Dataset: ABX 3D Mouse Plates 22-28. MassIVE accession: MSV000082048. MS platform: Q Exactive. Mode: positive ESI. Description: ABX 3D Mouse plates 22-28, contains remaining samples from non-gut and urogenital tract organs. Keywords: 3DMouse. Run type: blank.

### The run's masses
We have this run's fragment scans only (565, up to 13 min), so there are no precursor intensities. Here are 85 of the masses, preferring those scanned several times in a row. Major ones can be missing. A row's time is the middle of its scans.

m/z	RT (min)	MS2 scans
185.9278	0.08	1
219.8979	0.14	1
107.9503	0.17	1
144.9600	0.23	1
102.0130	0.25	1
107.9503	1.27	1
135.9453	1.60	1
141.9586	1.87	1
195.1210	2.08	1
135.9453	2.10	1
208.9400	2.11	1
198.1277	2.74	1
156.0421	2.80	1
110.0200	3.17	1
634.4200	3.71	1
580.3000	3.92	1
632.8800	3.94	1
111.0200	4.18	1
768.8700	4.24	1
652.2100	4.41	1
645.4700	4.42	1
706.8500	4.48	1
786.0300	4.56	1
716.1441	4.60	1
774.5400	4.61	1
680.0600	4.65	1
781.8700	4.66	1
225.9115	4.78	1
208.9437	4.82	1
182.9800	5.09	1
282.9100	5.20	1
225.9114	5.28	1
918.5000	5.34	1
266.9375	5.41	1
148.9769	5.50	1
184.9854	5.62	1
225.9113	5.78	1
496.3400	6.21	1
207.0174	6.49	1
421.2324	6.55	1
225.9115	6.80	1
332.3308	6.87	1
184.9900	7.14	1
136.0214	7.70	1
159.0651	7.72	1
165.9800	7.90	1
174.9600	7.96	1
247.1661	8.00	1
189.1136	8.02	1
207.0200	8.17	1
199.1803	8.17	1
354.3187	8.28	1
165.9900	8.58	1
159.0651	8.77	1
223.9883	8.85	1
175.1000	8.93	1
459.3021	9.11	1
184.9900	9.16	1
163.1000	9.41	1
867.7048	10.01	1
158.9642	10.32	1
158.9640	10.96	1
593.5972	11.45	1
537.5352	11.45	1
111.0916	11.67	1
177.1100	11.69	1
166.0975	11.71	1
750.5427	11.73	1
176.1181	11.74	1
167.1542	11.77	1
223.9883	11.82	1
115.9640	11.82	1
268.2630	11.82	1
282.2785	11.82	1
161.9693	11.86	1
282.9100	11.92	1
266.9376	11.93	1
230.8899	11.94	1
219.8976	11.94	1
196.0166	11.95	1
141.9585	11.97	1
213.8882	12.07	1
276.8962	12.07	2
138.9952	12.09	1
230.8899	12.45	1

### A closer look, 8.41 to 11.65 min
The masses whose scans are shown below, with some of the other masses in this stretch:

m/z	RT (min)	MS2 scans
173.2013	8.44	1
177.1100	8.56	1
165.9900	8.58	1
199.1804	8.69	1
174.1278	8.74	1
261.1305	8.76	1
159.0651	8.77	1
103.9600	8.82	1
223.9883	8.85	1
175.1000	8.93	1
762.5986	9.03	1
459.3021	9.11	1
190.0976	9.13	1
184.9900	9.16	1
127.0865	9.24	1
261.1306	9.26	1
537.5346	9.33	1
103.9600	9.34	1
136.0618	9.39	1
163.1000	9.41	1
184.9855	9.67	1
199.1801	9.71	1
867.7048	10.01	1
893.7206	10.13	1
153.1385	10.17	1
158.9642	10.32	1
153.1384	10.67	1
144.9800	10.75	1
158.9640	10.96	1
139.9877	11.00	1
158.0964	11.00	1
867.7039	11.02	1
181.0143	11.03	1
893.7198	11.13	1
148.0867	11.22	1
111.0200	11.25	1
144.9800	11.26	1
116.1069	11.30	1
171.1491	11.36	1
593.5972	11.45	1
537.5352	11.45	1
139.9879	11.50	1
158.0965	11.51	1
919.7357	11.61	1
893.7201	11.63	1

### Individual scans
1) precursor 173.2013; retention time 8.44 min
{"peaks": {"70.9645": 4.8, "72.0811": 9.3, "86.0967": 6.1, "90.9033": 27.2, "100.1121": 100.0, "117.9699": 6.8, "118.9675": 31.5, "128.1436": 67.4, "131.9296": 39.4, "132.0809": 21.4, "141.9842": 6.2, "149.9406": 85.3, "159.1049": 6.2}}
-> Tentative composition C10H25N2+. The call may need more than this one scan.

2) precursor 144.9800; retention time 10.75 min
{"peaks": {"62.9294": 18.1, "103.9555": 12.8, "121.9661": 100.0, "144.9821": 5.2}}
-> Reads as inorganic or metal-containing ion. This scan alone may not settle the call. Confidence 0.76.

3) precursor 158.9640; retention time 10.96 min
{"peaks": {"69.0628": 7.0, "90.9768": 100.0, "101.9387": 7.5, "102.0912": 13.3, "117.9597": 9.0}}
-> Reads as salt cluster ion. Confidence 0.65.

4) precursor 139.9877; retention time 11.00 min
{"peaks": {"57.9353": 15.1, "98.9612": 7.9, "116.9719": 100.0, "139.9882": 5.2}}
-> Reads as inorganic or metal-containing ion. Confidence 0.80.

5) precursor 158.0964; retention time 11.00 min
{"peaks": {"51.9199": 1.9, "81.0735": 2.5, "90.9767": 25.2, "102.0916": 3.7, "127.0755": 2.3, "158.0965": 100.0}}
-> Reads as inorganic or metal-containing ion. This scan alone may not settle the call. Confidence 0.77.

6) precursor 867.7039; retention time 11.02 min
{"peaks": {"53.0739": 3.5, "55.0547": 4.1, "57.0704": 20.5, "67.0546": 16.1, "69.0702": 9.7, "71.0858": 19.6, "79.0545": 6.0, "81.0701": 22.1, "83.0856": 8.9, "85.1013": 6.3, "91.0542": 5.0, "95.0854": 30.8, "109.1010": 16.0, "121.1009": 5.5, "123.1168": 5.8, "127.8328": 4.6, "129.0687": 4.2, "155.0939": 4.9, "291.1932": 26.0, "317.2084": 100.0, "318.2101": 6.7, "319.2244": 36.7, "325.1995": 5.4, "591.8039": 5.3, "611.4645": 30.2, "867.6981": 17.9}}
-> Tentative composition C53H96NaO7+.
Fragment ions: 867.6981 precursor; 611.4645 C37H64NaO5+; 319.2244 C18H32NaO3+; 317.2084 C18H30NaO3+; 291.1932 C16H28NaO3+; 123.1168 C9H15+; 121.1009 C9H13+; 109.1010 C8H13+; 95.0854 C7H11+; 91.0542 C7H7+; 85.1013 C6H13+; 83.0856 C6H11+; 81.0701 C6H9+; 79.0545 C6H7+; 71.0858 C5H11+; 69.0702 C5H9+; 67.0546 C5H7+; 57.0704 C4H9+; 55.0547 C4H7+

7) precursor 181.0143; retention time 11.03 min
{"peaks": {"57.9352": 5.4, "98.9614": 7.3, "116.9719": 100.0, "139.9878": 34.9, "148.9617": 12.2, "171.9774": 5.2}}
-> Reads as inorganic or metal-containing ion. Confidence 0.80.

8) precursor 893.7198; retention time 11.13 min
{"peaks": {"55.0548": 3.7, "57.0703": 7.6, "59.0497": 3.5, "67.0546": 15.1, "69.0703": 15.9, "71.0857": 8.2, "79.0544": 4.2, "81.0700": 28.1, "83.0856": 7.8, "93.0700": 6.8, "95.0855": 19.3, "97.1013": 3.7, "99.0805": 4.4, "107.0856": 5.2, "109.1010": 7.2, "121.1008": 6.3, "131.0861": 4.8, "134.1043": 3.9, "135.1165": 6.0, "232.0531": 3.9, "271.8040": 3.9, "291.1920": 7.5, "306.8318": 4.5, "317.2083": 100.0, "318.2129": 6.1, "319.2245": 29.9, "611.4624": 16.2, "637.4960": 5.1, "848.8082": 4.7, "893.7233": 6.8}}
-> Tentative composition C55H98NaO7+.
Fragment ions: 893.7233 precursor; 611.4624 C37H64NaO5+; 319.2245 C18H32NaO3+; 317.2083 C18H30NaO3+; 291.1920 C16H28NaO3+; 135.1165 C10H15+; 131.0861 C10H11+; 121.1008 C9H13+; 109.1010 C8H13+; 107.0856 C8H11+; 99.0805 C6H11O+; 95.0855 C7H11+; 93.0700 C7H9+; 83.0856 C6H11+; 81.0700 C6H9+; 79.0544 C6H7+; 71.0857 C5H11+; 69.0703 C5H9+; 67.0546 C5H7+; 57.0703 C4H9+

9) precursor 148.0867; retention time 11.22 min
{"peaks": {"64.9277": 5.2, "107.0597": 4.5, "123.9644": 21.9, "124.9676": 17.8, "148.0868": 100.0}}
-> Tentative composition C8H10N3+.

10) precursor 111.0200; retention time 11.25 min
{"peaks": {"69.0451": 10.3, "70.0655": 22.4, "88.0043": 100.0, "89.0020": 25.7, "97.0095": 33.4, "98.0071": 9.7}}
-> Formula: undetermined. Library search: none.

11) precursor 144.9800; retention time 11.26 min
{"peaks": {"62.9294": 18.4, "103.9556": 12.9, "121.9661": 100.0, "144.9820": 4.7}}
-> Reads as inorganic or metal-containing ion. This scan alone may not settle the call. Confidence 0.78.

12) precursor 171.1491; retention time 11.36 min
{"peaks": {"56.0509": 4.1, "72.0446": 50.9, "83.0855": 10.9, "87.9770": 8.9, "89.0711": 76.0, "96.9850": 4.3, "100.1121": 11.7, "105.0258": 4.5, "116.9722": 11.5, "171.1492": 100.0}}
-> C9H19N2O+; most likely C9H18N2O as [M+H]+. No structure assigned. Confidence 0.87.
Possible structures for C9H18N2O [M+H]+ (probability): 3-Cyclohexyl-1,1-dimethylurea, CN(C)C(=O)NC1CCCCC1: 0.19; other: 0.81
Fragment ions: 171.1492 precursor; 100.1121 C6H14N+ (loss of C3H5NO); 89.0711 C3H9N2O+ (loss of C6H10); 83.0855 C6H11+ (loss of C3H8N2O); 72.0446 C3H6NO+ (loss of C6H13N)

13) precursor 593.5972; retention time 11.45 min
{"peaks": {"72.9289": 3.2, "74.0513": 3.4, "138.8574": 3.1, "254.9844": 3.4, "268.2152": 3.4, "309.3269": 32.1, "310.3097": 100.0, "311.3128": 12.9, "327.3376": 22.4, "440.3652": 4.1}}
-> [M+H]+ of C38H76N2O2; probably CCCCCCCCCCCCCCCCCC(=O)NCCNC(=O)CCCCCCCCCCCCCCCCC or a near isomer. Confidence 0.75.
Fragment ions: 327.3376 C20H43N2O+; 310.3097 C20H40NO+; 309.3269 C20H41N2+

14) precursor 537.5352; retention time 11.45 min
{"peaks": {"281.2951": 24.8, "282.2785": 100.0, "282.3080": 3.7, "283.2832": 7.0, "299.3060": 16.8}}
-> [M+H]+ of C34H68N2O2; a weak lead is N-[2-(hexadecanoylamino)ethyl]hexadecanamide, CCCCCCCCCCCCCCCC(=O)NCCNC(=O)CCCCCCCCCCCCCCC or something close to it. Confidence 0.68.
Fragment ions: 299.3060 C18H39N2O+; 282.2785 C18H36NO+; 281.2951 C18H37N2+

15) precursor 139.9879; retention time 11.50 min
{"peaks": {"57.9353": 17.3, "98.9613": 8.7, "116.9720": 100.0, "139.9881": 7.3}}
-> Probably not a sample metabolite as such: nickel adduct ion, NiC4H6N2+. Confidence 0.60.

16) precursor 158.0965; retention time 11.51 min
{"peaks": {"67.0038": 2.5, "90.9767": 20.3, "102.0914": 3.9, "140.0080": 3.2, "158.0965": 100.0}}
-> Reads as inorganic or metal-containing ion. This scan alone may not settle the call. Confidence 0.75.

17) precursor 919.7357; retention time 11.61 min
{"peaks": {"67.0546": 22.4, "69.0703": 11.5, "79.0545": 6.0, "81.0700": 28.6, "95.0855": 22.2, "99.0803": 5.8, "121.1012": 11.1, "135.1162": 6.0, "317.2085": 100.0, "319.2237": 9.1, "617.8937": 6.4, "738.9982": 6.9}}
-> Tentative composition C57H100NaO7+.
Fragment ions: 319.2237 C18H32NaO3+; 317.2085 C18H30NaO3+; 135.1162 C10H15+; 121.1012 C9H13+; 99.0803 C6H11O+; 95.0855 C7H11+; 81.0700 C6H9+; 79.0545 C6H7+; 69.0703 C5H9+; 67.0546 C5H7+

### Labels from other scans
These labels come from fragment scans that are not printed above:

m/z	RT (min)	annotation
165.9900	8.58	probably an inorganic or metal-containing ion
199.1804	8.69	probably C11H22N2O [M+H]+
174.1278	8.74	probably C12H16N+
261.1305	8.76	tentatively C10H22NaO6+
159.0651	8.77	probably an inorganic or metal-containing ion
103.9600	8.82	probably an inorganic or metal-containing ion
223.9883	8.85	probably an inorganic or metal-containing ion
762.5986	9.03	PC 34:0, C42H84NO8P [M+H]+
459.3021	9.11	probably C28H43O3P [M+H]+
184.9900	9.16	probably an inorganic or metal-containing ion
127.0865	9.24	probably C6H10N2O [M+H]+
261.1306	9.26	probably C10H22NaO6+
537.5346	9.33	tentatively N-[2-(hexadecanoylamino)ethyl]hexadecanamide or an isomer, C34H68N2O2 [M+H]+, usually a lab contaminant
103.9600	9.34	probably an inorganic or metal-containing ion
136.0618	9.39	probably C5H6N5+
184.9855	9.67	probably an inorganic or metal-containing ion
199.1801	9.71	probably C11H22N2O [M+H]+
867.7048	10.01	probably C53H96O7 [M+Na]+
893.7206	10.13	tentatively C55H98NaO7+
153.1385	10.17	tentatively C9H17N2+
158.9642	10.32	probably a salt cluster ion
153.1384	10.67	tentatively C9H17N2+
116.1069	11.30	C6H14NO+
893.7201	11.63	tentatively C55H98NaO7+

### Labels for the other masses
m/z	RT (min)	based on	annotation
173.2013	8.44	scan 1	tentatively C10H25N2+
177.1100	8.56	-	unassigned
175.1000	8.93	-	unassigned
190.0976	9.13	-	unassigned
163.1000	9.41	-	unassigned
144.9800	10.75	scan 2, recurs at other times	probably an inorganic or metal-containing ion (perhaps background, or a peak's tail)
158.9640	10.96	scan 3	probably a salt cluster ion
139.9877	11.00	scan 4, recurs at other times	probably an inorganic or metal-containing ion (perhaps background, or a peak's tail)
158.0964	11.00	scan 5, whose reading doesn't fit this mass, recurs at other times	unassigned (perhaps background, or a peak's tail)
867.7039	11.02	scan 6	tentatively C53H96NaO7+
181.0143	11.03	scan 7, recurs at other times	probably an inorganic or metal-containing ion (perhaps background, or a peak's tail)
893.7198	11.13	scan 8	tentatively C55H98NaO7+
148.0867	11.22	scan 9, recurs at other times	tentatively C8H10N3+ (perhaps background, or a peak's tail)
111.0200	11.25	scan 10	unassigned
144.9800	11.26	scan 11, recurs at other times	probably an inorganic or metal-containing ion (perhaps background, or a peak's tail)
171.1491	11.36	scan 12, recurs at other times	probably C9H18N2O [M+H]+ (perhaps background, or a peak's tail)
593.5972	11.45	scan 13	likely CCCCCCCCCCCCCCCCCC(=O)NCCNC(=O)CCCCCCCCCCCCCCCCC or an isomer, C38H76N2O2 [M+H]+, usually a lab contaminant
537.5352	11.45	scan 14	tentatively N-[2-(hexadecanoylamino)ethyl]hexadecanamide or an isomer, C34H68N2O2 [M+H]+, usually a lab contaminant
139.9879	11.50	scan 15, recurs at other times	probably a nickel adduct ion (perhaps background, or a peak's tail)
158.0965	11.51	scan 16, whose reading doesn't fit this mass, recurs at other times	unassigned (perhaps background, or a peak's tail)
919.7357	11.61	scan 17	tentatively C57H100NaO7+